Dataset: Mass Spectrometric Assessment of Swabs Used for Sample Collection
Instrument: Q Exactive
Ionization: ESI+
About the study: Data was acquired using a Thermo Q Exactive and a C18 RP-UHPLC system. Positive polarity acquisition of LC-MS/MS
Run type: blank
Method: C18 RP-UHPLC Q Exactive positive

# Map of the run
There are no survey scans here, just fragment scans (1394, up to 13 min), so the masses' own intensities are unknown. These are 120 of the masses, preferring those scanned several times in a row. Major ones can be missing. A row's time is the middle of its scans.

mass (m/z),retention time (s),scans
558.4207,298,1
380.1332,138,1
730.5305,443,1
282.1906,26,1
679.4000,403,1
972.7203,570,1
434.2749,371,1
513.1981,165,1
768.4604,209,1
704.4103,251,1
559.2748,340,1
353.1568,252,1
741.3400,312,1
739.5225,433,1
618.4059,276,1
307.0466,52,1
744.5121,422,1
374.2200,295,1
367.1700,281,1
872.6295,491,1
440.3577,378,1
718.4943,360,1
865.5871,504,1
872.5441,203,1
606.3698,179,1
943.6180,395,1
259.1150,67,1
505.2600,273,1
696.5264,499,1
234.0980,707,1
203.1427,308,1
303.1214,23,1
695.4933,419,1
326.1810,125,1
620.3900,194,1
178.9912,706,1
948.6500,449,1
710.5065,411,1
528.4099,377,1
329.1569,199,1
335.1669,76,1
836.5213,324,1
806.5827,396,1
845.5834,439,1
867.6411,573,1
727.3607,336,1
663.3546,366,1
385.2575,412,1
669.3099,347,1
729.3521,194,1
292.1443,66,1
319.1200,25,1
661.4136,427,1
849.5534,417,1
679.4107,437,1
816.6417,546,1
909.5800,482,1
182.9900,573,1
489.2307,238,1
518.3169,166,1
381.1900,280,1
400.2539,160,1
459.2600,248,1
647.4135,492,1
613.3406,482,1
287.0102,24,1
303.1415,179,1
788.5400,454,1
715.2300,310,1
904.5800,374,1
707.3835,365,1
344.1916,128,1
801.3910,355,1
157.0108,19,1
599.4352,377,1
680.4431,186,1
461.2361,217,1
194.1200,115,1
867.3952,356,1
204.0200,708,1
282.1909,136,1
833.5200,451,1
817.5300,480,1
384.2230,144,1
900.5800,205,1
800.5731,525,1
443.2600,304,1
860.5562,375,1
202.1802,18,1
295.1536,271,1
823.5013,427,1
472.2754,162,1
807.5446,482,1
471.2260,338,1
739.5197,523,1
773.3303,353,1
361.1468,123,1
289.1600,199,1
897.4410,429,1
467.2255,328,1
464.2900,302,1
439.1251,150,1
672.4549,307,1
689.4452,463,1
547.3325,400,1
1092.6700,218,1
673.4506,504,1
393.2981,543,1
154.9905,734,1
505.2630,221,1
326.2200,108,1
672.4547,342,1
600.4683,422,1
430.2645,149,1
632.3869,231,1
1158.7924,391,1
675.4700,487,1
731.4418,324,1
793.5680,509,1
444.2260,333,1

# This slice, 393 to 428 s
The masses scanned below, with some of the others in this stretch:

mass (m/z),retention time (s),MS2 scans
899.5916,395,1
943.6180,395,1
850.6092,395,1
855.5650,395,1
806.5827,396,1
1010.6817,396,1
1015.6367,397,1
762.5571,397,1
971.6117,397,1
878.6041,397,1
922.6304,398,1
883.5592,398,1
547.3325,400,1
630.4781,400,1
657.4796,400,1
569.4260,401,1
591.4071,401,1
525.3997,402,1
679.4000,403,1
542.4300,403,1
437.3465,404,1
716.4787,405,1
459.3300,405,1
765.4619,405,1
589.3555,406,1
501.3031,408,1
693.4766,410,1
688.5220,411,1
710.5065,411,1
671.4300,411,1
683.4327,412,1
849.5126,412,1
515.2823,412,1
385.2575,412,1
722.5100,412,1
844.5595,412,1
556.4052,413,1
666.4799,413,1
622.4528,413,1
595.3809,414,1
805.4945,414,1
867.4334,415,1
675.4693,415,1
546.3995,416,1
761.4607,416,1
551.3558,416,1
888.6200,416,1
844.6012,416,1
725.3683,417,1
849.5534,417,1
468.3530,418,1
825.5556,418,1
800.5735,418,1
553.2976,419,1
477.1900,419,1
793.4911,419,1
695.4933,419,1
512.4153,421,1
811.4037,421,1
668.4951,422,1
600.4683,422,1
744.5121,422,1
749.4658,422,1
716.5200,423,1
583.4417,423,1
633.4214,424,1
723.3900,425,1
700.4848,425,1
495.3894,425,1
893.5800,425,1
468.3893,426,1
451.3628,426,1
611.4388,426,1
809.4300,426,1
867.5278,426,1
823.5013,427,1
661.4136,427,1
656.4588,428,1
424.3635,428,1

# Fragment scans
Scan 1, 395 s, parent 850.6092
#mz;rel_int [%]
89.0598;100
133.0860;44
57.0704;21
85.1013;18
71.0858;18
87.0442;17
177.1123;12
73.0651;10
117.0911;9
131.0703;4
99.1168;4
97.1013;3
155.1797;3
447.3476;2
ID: Tentatively CCCCCCCCCCCOCCOCCOCCOCCOCCOCCOCCOCCOCCOCCOCCOCCOCCOCCOCCO or a related isomer (C41H84O16, [M+NH4]+). Likely class: Organooxygen compounds.
Ranked candidates for C41H84O16 [M+NH4]+:
  CCCCCCCCCCCOCCOCCOCCOCCOCCOCCOCCOCCOCCOCCOCCOCCOCCOCCOCCO (40%)
  none of these (60%)
Annotated peaks:
  117.0911 C6H13O2+
  89.0598 C4H9O2+
  87.0442 C4H7O2+
  85.1013 C6H13+
  73.0651 C4H9O+
  71.0858 C5H11+
  57.0704 C4H9+

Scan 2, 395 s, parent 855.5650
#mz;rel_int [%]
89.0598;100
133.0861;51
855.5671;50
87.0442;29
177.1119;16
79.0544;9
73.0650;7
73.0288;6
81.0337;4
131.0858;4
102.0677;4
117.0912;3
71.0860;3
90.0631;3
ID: Appears at about the same time as scan 1, and the two masses fit one molecule, C41H84O16, as [M+NH4]+ there and [M+Na]+ here. Tentatively CCCCCCCCCCCOCCOCCOCCOCCOCCOCCOCCOCCOCCOCCOCCOCCOCCOCCOCCO or a related isomer (C41H84O16, [M+Na]+). Likely class: Organooxygen compounds. This ion alone may not settle the call.
Annotated peaks:
  855.5671 C41H84NaO16+ precursor
  89.0598 C4H9O2+
  87.0442 C4H7O2+
  79.0544 C6H7+
  73.0650 C4H9O+
  73.0288 C3H5O2+

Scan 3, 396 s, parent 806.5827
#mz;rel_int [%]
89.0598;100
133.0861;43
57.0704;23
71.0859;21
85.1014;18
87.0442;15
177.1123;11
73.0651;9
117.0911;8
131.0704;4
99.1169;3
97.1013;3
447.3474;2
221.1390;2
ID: Tentatively CCCCCCCCCCCOCCOCCOCCOCCOCCOCCOCCOCCOCCOCCOCCOCCOCCOCCO or a related isomer (C39H80O15, [M+NH4]+). Likely class: Organooxygen compounds.
Ranked candidates for C39H80O15 [M+NH4]+:
  CCCCCCCCCCCOCCOCCOCCOCCOCCOCCOCCOCCOCCOCCOCCOCCOCCOCCO (38%)
  none of these (62%)
Annotated peaks:
  117.0911 C6H13O2+
  89.0598 C4H9O2+
  87.0442 C4H7O2+
  85.1014 C6H13+
  73.0651 C4H9O+
  71.0859 C5H11+
  57.0704 C4H9+

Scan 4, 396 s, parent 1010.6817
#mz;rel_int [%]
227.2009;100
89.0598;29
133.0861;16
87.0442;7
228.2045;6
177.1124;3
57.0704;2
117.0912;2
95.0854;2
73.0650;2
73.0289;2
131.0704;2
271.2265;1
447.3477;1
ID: C48H100NO20+; most likely C48H96O20 as [M+NH4]+. No structure assigned.
Ranked candidates for C48H96O20 [M+NH4]+:
  CCCCCCCCCCCC(=O)OCCOCCOCCOCCOCCOCCOCCOCCOCCOCCOCCOCCOCCOCCOCCOCCOCCOCCO (in silico) (19%)
  none of these (81%)
Annotated peaks:
  227.2009 C14H27O2+
  89.0598 C4H9O2+
  87.0442 C4H7O2+

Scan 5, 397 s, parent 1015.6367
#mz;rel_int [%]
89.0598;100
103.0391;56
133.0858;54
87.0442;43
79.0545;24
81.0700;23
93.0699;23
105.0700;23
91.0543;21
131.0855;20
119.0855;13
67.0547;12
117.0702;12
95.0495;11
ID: Appears at about the same time as scan 4, and together they fit one molecule, C48H96O20, as [M+NH4]+ there and [M+Na]+ here. That would make the ion C48H96NaO20+.
Annotated peaks:
  131.0855 C10H11+
  119.0855 C9H11+
  117.0702 C9H9+
  105.0700 C8H9+
  103.0391 C4H7O3+
  95.0495 C6H7O+
  93.0699 C7H9+
  91.0543 C7H7+
  89.0598 C4H9O2+
  87.0442 C4H7O2+
  81.0700 C6H9+
  79.0545 C6H7+
  67.0547 C5H7+

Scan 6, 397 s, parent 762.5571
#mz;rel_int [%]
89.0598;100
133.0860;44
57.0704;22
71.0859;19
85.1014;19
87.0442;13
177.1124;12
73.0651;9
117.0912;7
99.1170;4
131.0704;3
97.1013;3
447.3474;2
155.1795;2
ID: C37H80NO14+; most likely C37H76O14 as [M+NH4]+. No structure assigned. Likely class: Organooxygen compounds.
Ranked candidates for C37H76O14 [M+NH4]+:
  CCCCCCCCCCCOCCOCCOCCOCCOCCOCCOCCOCCOCCOCCOCCOCCOCCO (46%)
  none of these (54%)
Annotated peaks:
  117.0912 C6H13O2+
  99.1170 C7H15+
  89.0598 C4H9O2+
  87.0442 C4H7O2+
  85.1014 C6H13+
  73.0651 C4H9O+
  71.0859 C5H11+
  57.0704 C4H9+

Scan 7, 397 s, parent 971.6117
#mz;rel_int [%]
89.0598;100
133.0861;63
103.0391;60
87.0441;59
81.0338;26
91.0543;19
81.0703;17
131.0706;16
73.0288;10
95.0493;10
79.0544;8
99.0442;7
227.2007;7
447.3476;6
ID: C46H92NaO19+; most likely C46H92O19 as [M+Na]+. No structure assigned. This ion alone may not settle the call.
Annotated peaks:
  447.3476 C28H47O4+
  227.2007 C14H27O2+
  131.0706 C6H11O3+
  103.0391 C4H7O3+
  99.0442 C5H7O2+
  95.0493 C6H7O+
  91.0543 C7H7+
  89.0598 C4H9O2+
  87.0441 C4H7O2+
  81.0703 C6H9+
  81.0338 C5H5O+
  79.0544 C6H7+
  73.0288 C3H5O2+

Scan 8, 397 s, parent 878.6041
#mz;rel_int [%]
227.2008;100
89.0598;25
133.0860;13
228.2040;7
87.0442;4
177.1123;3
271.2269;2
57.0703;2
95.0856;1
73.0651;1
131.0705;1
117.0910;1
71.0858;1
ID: Likely CCCCCCCCCCCC(=O)OCCOCCOCCOCCOCCOCCOCCOCCOCCOCCOCCOCCOCCOCCOCCO or a close isomer (C42H84O17, [M+NH4]+). Likely class: Fatty Acyls.
Annotated peaks:
  227.2008 C14H27O2+
  89.0598 C4H9O2+

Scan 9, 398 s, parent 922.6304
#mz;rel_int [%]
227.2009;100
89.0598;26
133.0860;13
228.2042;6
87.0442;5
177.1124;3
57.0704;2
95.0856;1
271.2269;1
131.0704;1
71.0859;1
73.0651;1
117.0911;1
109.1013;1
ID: Tentatively CCCCCCCCCCCC(=O)OCCOCCOCCOCCOCCOCCOCCOCCOCCOCCOCCOCCOCCOCCOCCOCCO or a related isomer (C44H88O18, [M+NH4]+). Likely class: Fatty Acyls.
Annotated peaks:
  227.2009 C14H27O2+
  89.0598 C4H9O2+
  87.0442 C4H7O2+

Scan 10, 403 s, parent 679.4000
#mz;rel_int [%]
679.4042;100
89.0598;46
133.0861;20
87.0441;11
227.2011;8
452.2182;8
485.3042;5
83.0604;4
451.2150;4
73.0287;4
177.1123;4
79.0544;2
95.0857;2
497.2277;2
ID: By mass alone: 89.0598 C4H9O2+, 87.0441 C4H7O2+, 83.0604 C4H7N2+, 73.0287 C3H5O2+. Possible markers: 89.0598 (polyethylene glycol unit).

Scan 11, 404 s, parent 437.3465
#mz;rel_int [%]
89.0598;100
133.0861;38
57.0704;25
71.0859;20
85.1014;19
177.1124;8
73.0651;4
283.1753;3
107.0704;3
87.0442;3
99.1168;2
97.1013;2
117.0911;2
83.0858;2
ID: Tentatively CCCCCCCCCCCOCCOCCOCCOCCOCCOCCO or a related isomer (C23H48O7, [M+H]+). Likely class: Organooxygen compounds.
Annotated peaks:
  89.0598 C4H9O2+
  85.1014 C6H13+
  73.0651 C4H9O+
  71.0859 C5H11+
  57.0704 C4H9+

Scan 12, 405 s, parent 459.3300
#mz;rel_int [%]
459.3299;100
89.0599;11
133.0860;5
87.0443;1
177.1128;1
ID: Elutes with scan 11, and together they fit one molecule, C23H48O7, as [M+H]+ there and [M+Na]+ here. Tentatively CCCCCCCCCCCOCCOCCOCCOCCOCCOCCO or a related isomer (C23H48O7, [M+Na]+). Likely class: Organooxygen compounds. This ion alone may not settle the call.
Annotated peaks:
  459.3299 C23H48NaO7+ precursor
  89.0599 C4H9O2+
  87.0443 C4H7O2+

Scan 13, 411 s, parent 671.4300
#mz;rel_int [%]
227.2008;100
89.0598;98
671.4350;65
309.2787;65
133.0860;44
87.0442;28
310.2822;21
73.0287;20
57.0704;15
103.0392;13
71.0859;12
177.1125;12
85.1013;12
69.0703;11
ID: By mass alone: 103.0392 C4H7O3+, 89.0598 C4H9O2+, 87.0442 C4H7O2+, 85.1013 C6H13+, 73.0287 C3H5O2+, 71.0859 C5H11+, 69.0703 C5H9+, 57.0704 C4H9+. Possible markers: 89.0598 (polyethylene glycol unit).

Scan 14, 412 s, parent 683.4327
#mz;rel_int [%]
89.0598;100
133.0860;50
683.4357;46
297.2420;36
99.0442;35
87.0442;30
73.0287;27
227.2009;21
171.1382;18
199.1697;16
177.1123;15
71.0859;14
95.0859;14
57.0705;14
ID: Best ion formula, uncertain: C35H64NaO11+. This ion alone may not settle the call.
Annotated peaks:
  683.4357 C35H64NaO11+ precursor
  297.2420 C18H33O3+
  227.2009 C14H27O2+
  199.1697 C12H23O2+
  171.1382 C10H19O2+
  99.0442 C5H7O2+
  95.0859 C7H11+
  89.0598 C4H9O2+
  87.0442 C4H7O2+
  73.0287 C3H5O2+
  71.0859 C5H11+
  57.0705 C4H9+

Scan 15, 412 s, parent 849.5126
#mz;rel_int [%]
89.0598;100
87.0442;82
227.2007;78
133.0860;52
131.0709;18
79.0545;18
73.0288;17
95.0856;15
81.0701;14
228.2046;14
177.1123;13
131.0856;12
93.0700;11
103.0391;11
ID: By mass alone: 131.0856 C10H11+, 131.0709 C6H11O3+, 103.0391 C4H7O3+, 95.0856 C7H11+, 93.0700 C7H9+, 89.0598 C4H9O2+, 87.0442 C4H7O2+, 81.0701 C6H9+, 79.0545 C6H7+, 73.0288 C3H5O2+. Possible markers: 89.0598 (polyethylene glycol unit).

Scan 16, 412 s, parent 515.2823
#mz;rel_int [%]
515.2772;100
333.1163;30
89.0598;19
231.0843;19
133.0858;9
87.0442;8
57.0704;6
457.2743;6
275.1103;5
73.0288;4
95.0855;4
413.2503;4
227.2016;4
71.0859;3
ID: By mass alone: 95.0855 C7H11+, 89.0598 C4H9O2+, 87.0442 C4H7O2+, 73.0288 C3H5O2+, 71.0859 C5H11+, 57.0704 C4H9+. Possible markers: 89.0598 (polyethylene glycol unit).

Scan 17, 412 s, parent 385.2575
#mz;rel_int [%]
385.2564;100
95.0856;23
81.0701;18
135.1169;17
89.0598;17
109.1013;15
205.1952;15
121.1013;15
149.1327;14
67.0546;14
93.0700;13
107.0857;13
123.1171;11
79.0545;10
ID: Tentative formulas, best first: C21H37O6+ 0.63. If right, neutral C21H36O6, [M+H]+. Assuming C21H37O6+: fragments: 205.1952 C15H25+, 149.1327 C11H17+, 135.1169 C10H15+, 123.1171 C9H15+, 121.1013 C9H13+, 109.1013 C8H13+, 107.0857 C8H11+, 95.0856 C7H11+, 93.0700 C7H9+, 81.0701 C6H9+, 79.0545 C6H7+, 67.0546 C5H7+. Mass differences fit C6H12O6 to 205.1952.

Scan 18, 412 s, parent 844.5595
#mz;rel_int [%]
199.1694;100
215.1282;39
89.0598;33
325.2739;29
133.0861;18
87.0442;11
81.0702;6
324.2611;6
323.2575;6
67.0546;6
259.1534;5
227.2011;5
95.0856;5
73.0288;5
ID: By mass alone: 89.0598 C4H9O2+, 87.0442 C4H7O2+, 81.0702 C6H9+, 67.0546 C5H7+. Possible markers: 89.0598 (polyethylene glycol unit).

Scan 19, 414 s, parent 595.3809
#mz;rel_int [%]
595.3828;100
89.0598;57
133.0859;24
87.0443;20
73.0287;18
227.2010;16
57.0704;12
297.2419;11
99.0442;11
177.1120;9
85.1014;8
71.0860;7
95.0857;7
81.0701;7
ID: Best ion formula, uncertain: C31H56NaO9+. This ion alone may not settle the call.
Annotated peaks:
  595.3828 C31H56NaO9+ precursor
  297.2419 C18H33O3+
  227.2010 C14H27O2+
  99.0442 C5H7O2+
  95.0857 C7H11+
  87.0443 C4H7O2+
  85.1014 C6H13+
  81.0701 C6H9+
  73.0287 C3H5O2+
  71.0860 C5H11+
  57.0704 C4H9+

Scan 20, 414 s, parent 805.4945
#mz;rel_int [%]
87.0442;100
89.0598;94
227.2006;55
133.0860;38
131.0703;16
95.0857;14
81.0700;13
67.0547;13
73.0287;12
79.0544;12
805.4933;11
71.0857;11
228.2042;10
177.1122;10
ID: C39H74NaO15+; most likely C39H74O15 as [M+Na]+. No structure assigned. This ion alone may not settle the call.
Annotated peaks:
  805.4933 C39H74NaO15+ precursor
  227.2006 C14H27O2+
  131.0703 C6H11O3+
  95.0857 C7H11+
  89.0598 C4H9O2+
  87.0442 C4H7O2+
  81.0700 C6H9+
  79.0544 C6H7+
  73.0287 C3H5O2+
  71.0857 C5H11+
  67.0547 C5H7+

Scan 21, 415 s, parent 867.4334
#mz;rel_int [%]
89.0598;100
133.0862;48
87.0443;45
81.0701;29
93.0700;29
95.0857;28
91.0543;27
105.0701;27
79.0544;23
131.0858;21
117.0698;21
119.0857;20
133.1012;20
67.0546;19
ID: By mass alone: 131.0858 C10H11+, 119.0857 C9H11+, 117.0698 C9H9+, 105.0701 C8H9+, 95.0857 C7H11+, 93.0700 C7H9+, 91.0543 C7H7+, 89.0598 C4H9O2+, 87.0443 C4H7O2+, 81.0701 C6H9+, 79.0544 C6H7+, 67.0546 C5H7+. Possible markers: 91.0543 (benzyl or tropylium), 89.0598 (polyethylene glycol unit).

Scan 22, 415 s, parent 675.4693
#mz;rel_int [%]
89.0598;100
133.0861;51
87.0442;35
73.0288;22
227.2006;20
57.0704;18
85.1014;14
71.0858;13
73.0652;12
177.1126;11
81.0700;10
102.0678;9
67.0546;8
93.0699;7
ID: Tentative formulas, best first: C36H67O11+ 0.47. By mass alone: 93.0699 C7H9+, 89.0598 C4H9O2+, 87.0442 C4H7O2+, 85.1014 C6H13+, 81.0700 C6H9+, 73.0652 C4H9O+, 73.0288 C3H5O2+, 71.0858 C5H11+, 67.0546 C5H7+, 57.0704 C4H9+. Possible markers: 89.0598 (polyethylene glycol unit).

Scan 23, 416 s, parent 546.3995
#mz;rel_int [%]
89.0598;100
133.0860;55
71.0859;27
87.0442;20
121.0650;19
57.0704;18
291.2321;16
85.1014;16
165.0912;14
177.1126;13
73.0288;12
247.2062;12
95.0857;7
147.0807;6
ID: Tentatively CCCCCCCCCc1ccc(OCCOCCOCCOCCOCCOCCOCCO)cc1 (C29H52O8, [M+NH4]+). Likely class: Phenol ethers.
Ranked candidates for C29H52O8 [M+NH4]+:
  CCCCCCCCCc1ccc(OCCOCCOCCOCCOCCOCCOCCO)cc1 (52%)
  CCCCCCC(C)(C)c1ccc(OCCOCCOCCOCCOCCOCCOCCO)cc1 (9%)
  CCC(C)CCC(CC)c1ccc(OCCOCCOCCOCCOCCOCCOCCO)cc1 (4%)
  none of these (35%)
Annotated peaks:
  291.2321 C19H31O2+
  247.2062 C17H27O+
  165.0912 C10H13O2+
  147.0807 C10H11O+
  121.0650 C8H9O+
  95.0857 C7H11+
  87.0442 C4H7O2+
  85.1014 C6H13+
  73.0288 C3H5O2+
  71.0859 C5H11+
  57.0704 C4H9+

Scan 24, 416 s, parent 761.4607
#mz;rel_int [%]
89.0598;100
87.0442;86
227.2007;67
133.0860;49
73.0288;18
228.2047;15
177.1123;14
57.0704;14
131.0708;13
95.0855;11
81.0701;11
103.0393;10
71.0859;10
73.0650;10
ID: By mass alone: 131.0708 C6H11O3+, 103.0393 C4H7O3+, 95.0855 C7H11+, 89.0598 C4H9O2+, 87.0442 C4H7O2+, 81.0701 C6H9+, 73.0650 C4H9O+, 73.0288 C3H5O2+, 71.0859 C5H11+, 57.0704 C4H9+. Possible markers: 89.0598 (polyethylene glycol unit).

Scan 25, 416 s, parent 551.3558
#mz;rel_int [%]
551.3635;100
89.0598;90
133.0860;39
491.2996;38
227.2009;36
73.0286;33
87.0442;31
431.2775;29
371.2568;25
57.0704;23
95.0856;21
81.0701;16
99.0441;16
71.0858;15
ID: Appears at about the same time as scan 23, and the two masses fit one molecule, C29H52O8, as [M+NH4]+ there and [M+Na]+ here. Going by this scan only: Tentative formulas, best first: C29H52NaO8+ 0.25. By mass alone: 99.0441 C5H7O2+, 95.0856 C7H11+, 89.0598 C4H9O2+, 87.0442 C4H7O2+, 81.0701 C6H9+, 73.0286 C3H5O2+, 71.0858 C5H11+, 57.0704 C4H9+. Possible markers: 89.0598 (polyethylene glycol unit).

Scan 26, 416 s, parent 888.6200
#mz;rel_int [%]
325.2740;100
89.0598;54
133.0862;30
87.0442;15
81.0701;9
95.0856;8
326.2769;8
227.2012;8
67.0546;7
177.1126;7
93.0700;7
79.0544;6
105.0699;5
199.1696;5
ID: By mass alone: 95.0856 C7H11+, 93.0700 C7H9+, 89.0598 C4H9O2+, 87.0442 C4H7O2+, 81.0701 C6H9+, 79.0544 C6H7+, 67.0546 C5H7+. Possible markers: 89.0598 (polyethylene glycol unit).

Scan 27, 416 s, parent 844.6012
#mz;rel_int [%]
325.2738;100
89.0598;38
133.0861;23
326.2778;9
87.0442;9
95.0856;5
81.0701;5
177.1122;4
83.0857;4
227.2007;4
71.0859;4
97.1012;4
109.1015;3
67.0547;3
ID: By mass alone: 95.0856 C7H11+, 89.0598 C4H9O2+, 87.0442 C4H7O2+, 81.0701 C6H9+. Possible markers: 89.0598 (polyethylene glycol unit).

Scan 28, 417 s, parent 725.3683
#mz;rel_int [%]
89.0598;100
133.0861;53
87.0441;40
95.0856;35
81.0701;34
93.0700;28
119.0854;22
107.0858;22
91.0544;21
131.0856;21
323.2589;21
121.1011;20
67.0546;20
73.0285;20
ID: Tentative formulas, best first: C44H53O9+ 0.42. By mass alone: 131.0856 C10H11+, 121.1011 C9H13+, 119.0854 C9H11+, 107.0858 C8H11+, 95.0856 C7H11+, 93.0700 C7H9+, 91.0544 C7H7+, 89.0598 C4H9O2+, 87.0441 C4H7O2+, 81.0701 C6H9+, 73.0285 C3H5O2+, 67.0546 C5H7+. Possible markers: 91.0544 (benzyl or tropylium), 89.0598 (polyethylene glycol unit).

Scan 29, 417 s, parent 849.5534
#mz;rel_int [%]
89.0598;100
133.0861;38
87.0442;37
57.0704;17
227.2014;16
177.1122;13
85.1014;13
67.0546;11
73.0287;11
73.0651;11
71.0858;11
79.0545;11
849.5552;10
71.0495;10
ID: By mass alone: 89.0598 C4H9O2+, 87.0442 C4H7O2+, 85.1014 C6H13+, 79.0545 C6H7+, 73.0651 C4H9O+, 73.0287 C3H5O2+, 71.0858 C5H11+, 71.0495 C4H7O+, 67.0546 C5H7+, 57.0704 C4H9+. Possible markers: 89.0598 (polyethylene glycol unit).

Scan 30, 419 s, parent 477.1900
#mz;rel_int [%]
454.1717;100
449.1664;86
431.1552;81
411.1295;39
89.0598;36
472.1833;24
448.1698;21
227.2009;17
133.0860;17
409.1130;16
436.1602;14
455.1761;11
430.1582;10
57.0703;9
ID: By mass alone: 89.0598 C4H9O2+, 57.0703 C4H9+. Possible markers: 89.0598 (polyethylene glycol unit).

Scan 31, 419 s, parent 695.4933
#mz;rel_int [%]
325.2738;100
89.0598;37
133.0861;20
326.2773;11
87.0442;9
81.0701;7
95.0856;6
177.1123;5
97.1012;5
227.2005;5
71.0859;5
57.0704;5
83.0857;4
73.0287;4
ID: Best ion formula, uncertain: C36H71O12+. This ion alone may not settle the call.
Annotated peaks:
  325.2738 C20H37O3+
  227.2005 C14H27O2+
  97.1012 C7H13+
  95.0856 C7H11+
  89.0598 C4H9O2+
  87.0442 C4H7O2+
  83.0857 C6H11+
  81.0701 C6H9+
  73.0287 C3H5O2+
  71.0859 C5H11+
  57.0704 C4H9+

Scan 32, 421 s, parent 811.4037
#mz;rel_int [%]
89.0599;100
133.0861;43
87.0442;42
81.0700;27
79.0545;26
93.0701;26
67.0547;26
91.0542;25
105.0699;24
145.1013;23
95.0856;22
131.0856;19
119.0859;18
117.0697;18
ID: By mass alone: 145.1013 C11H13+, 131.0856 C10H11+, 119.0859 C9H11+, 117.0697 C9H9+, 105.0699 C8H9+, 95.0856 C7H11+, 93.0701 C7H9+, 91.0542 C7H7+, 89.0599 C4H9O2+, 87.0442 C4H7O2+, 81.0700 C6H9+, 79.0545 C6H7+, 67.0547 C5H7+. Possible markers: 91.0542 (benzyl or tropylium), 89.0599 (polyethylene glycol unit).

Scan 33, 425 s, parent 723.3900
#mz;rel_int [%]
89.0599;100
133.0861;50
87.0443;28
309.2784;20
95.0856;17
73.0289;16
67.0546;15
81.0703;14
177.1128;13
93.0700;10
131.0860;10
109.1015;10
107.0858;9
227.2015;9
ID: By mass alone: 131.0860 C10H11+, 109.1015 C8H13+, 107.0858 C8H11+, 95.0856 C7H11+, 93.0700 C7H9+, 89.0599 C4H9O2+, 87.0443 C4H7O2+, 81.0703 C6H9+, 73.0289 C3H5O2+, 67.0546 C5H7+. Possible markers: 89.0599 (polyethylene glycol unit).

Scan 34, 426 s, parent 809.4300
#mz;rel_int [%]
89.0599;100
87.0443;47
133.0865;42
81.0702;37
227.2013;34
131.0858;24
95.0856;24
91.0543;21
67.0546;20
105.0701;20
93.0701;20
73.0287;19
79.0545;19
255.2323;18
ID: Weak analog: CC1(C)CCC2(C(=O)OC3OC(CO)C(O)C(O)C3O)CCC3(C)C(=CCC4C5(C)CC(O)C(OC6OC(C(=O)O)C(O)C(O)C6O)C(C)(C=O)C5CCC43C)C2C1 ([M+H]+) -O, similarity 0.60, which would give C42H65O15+. By mass alone: 131.0858 C10H11+, 105.0701 C8H9+, 95.0856 C7H11+, 93.0701 C7H9+, 91.0543 C7H7+, 89.0599 C4H9O2+, 87.0443 C4H7O2+, 81.0702 C6H9+, 79.0545 C6H7+, 73.0287 C3H5O2+, 67.0546 C5H7+. Possible markers: 91.0543 (benzyl or tropylium), 89.0599 (polyethylene glycol unit).

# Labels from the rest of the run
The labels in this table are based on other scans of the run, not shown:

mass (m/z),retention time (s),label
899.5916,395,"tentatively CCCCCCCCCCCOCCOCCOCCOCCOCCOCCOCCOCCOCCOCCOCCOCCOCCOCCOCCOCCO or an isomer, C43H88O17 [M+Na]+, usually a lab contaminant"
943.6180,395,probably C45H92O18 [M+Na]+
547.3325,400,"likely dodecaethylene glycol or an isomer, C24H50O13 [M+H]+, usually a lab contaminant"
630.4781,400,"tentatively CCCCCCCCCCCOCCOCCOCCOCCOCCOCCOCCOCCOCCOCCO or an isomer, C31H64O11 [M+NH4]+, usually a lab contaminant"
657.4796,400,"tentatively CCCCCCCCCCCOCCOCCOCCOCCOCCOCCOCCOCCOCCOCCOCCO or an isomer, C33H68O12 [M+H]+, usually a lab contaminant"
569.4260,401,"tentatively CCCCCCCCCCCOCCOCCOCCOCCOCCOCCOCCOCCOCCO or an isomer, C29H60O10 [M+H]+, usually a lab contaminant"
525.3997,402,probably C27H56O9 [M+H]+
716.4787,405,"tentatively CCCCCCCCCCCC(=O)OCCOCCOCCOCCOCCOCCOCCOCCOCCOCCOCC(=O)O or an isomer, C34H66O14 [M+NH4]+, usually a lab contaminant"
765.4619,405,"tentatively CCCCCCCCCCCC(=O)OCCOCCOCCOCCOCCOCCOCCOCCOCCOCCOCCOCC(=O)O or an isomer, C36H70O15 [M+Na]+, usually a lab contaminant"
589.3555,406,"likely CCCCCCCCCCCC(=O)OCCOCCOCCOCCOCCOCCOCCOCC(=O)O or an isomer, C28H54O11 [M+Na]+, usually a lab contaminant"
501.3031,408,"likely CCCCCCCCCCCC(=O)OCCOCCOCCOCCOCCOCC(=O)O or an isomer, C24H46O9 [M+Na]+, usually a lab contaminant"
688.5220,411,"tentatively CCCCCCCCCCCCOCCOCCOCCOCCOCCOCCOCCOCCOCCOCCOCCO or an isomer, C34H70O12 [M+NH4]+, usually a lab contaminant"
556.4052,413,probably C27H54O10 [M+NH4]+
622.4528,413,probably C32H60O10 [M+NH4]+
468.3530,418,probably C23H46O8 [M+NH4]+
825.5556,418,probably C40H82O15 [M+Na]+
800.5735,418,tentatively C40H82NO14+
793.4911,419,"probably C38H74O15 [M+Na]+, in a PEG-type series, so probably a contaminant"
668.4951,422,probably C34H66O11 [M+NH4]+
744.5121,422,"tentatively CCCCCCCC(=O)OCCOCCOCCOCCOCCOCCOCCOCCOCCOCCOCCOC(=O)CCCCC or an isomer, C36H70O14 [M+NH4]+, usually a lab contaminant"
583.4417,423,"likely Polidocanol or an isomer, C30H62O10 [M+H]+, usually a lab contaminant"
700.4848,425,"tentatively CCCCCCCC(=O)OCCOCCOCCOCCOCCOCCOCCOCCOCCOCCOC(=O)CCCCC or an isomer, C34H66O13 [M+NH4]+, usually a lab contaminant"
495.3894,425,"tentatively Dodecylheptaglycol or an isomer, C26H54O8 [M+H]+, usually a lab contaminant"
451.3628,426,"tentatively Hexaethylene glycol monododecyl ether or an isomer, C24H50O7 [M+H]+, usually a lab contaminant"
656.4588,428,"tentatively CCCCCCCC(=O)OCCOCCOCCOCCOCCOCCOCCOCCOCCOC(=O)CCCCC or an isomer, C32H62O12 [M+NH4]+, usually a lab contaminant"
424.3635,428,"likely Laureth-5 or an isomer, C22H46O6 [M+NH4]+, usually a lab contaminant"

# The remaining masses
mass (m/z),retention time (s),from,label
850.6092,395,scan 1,"tentatively CCCCCCCCCCCOCCOCCOCCOCCOCCOCCOCCOCCOCCOCCOCCOCCOCCOCCOCCO or an isomer, C41H84O16 [M+NH4]+, usually a lab contaminant"
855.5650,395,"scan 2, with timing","probably [M+Na]+ of the molecule that gives 850.6092 (C41H84O16), usually a lab contaminant"
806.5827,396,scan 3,"tentatively CCCCCCCCCCCOCCOCCOCCOCCOCCOCCOCCOCCOCCOCCOCCOCCOCCOCCO or an isomer, C39H80O15 [M+NH4]+, usually a lab contaminant"
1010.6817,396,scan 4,probably C48H96O20 [M+NH4]+
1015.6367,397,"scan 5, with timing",probably [M+Na]+ of the molecule that gives 1010.6817 (C48H96O20)
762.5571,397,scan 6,"probably C37H76O14 [M+NH4]+, in a PEG-type series, so probably a contaminant"
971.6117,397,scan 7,probably C46H92O19 [M+Na]+
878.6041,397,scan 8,"likely CCCCCCCCCCCC(=O)OCCOCCOCCOCCOCCOCCOCCOCCOCCOCCOCCOCCOCCOCCOCCO or an isomer, C42H84O17 [M+NH4]+, usually a lab contaminant"
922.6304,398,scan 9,"tentatively CCCCCCCCCCCC(=O)OCCOCCOCCOCCOCCOCCOCCOCCOCCOCCOCCOCCOCCOCCOCCOCCO or an isomer, C44H88O18 [M+NH4]+, usually a lab contaminant"
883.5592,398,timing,"probably [M+Na]+ of the molecule that gives 878.6041 (C42H84O17), usually a lab contaminant"
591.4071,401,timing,"probably [M+Na]+ of the molecule that gives 569.4260 (tentatively CCCCCCCCCCCOCCOCCOCCOCCOCCOCCOCCOCCOCCO or an isomer), usually a lab contaminant"
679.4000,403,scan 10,unknown
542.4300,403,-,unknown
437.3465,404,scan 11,"tentatively CCCCCCCCCCCOCCOCCOCCOCCOCCOCCO or an isomer, C23H48O7 [M+H]+, usually a lab contaminant"
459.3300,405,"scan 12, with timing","probably [M+Na]+ of the molecule that gives 437.3465 (tentatively CCCCCCCCCCCOCCOCCOCCOCCOCCOCCO or an isomer), usually a lab contaminant"
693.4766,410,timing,"probably [M+Na]+ of the molecule that gives 688.5220 (C34H70O12), usually a lab contaminant"
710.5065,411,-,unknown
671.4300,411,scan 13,unknown
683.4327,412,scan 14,tentatively C35H64NaO11+
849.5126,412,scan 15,unknown
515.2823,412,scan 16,unknown
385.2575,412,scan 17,unknown
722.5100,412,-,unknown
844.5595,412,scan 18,unknown
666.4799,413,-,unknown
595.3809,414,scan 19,tentatively C31H56NaO9+
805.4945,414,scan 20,probably C39H74O15 [M+Na]+
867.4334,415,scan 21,unknown
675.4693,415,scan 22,unknown
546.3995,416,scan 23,"tentatively CCCCCCCCCc1ccc(OCCOCCOCCOCCOCCOCCOCCO)cc1, C29H52O8 [M+NH4]+, usually a lab contaminant"
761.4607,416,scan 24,unknown
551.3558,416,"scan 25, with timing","probably [M+Na]+ of the molecule that gives 546.3995 (tentatively CCCCCCCCCc1ccc(OCCOCCOCCOCCOCCOCCOCCO)cc1), usually a lab contaminant"
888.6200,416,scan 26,unknown
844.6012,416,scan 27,unknown
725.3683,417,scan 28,unknown
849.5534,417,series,"likely an ethoxylated polymer, one of a series with steps of C2H4O"
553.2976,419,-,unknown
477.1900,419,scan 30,unknown
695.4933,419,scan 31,tentatively C36H71O12+
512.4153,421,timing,"probably [M+NH4]+ of the molecule that gives 495.3894 (tentatively Dodecylheptaglycol or an isomer), usually a lab contaminant"
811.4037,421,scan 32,unknown
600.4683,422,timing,"probably [M+NH4]+ of the molecule that gives 583.4417 (likely Polidocanol or an isomer), usually a lab contaminant"
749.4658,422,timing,"probably [M+Na]+ of the molecule that gives 744.5121 (C36H70O14), usually a lab contaminant"
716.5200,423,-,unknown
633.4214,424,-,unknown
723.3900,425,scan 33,unknown
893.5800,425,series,"likely an ethoxylated polymer, one of a series with steps of C2H4O"
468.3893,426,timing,"probably [M+NH4]+ of the molecule that gives 451.3628 (tentatively Hexaethylene glycol monododecyl ether or an isomer), usually a lab contaminant"
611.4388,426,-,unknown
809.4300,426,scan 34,unknown
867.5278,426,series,"likely an ethoxylated polymer, one of a series with steps of C2H4O"
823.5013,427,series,"likely an ethoxylated polymer, one of a series with steps of C2H4O"
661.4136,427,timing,"probably [M+Na]+ of the molecule that gives 656.4588 (C32H62O12), usually a lab contaminant"

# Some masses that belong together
- At 395 s, 2 masses probably come from one molecule, tentatively CCCCCCCCCCCOCCOCCOCCOCCOCCOCCOCCOCCOCCOCCOCCOCCOCCOCCOCCO or an isomer (C41H84O16), usually a lab contaminant: 850.6092 [M+NH4]+ and 855.5650 [M+Na]+.
- At 396 s, 2 masses probably come from one molecule, C48H96O20: 1010.6817 [M+NH4]+ and 1015.6367 [M+Na]+.
- At 397 s, 2 masses probably come from one molecule, likely CCCCCCCCCCCC(=O)OCCOCCOCCOCCOCCOCCOCCOCCOCCOCCOCCOCCOCCOCCOCCO or an isomer (C42H84O17), usually a lab contaminant: 878.6041 [M+NH4]+ and 883.5592 [M+Na]+.
- At 401 s, 2 masses probably come from one molecule, tentatively CCCCCCCCCCCOCCOCCOCCOCCOCCOCCOCCOCCOCCO or an isomer (C29H60O10), usually a lab contaminant: 569.4260 [M+H]+ and 591.4071 [M+Na]+.
- At 404 s, 2 masses probably come from one molecule, tentatively CCCCCCCCCCCOCCOCCOCCOCCOCCOCCO or an isomer (C23H48O7), usually a lab contaminant: 437.3465 [M+H]+ and 459.3300 [M+Na]+.
- At 411 s, 2 masses probably come from one molecule, tentatively CCCCCCCCCCCCOCCOCCOCCOCCOCCOCCOCCOCCOCCOCCOCCO or an isomer (C34H70O12), usually a lab contaminant: 688.5220 [M+NH4]+ and 693.4766 [M+Na]+.
- At 416 s, 2 masses probably come from one molecule, tentatively CCCCCCCCCc1ccc(OCCOCCOCCOCCOCCOCCOCCO)cc1 (C29H52O8), usually a lab contaminant: 546.3995 [M+NH4]+ and 551.3558 [M+Na]+.
- At 422 s, 2 masses probably come from one molecule, tentatively CCCCCCCC(=O)OCCOCCOCCOCCOCCOCCOCCOCCOCCOCCOCCOC(=O)CCCCC or an isomer (C36H70O14), usually a lab contaminant: 744.5121 [M+NH4]+ and 749.4658 [M+Na]+.
- At 423 s, 2 masses probably come from one molecule, likely Polidocanol or an isomer (C30H62O10), usually a lab contaminant: 583.4417 [M+H]+ and 600.4683 [M+NH4]+.
- At 425 s, 2 masses probably come from one molecule, tentatively Dodecylheptaglycol or an isomer (C26H54O8), usually a lab contaminant: 495.3894 [M+H]+ and 512.4153 [M+NH4]+.
- At 426 s, 2 masses probably come from one molecule, tentatively Hexaethylene glycol monododecyl ether or an isomer (C24H50O7), usually a lab contaminant: 451.3628 [M+H]+ and 468.3893 [M+NH4]+.
- At 428 s, 2 masses probably come from one molecule, tentatively CCCCCCCC(=O)OCCOCCOCCOCCOCCOCCOCCOCCOCCOC(=O)CCCCC or an isomer (C32H62O12), usually a lab contaminant: 656.4588 [M+NH4]+ and 661.4136 [M+Na]+.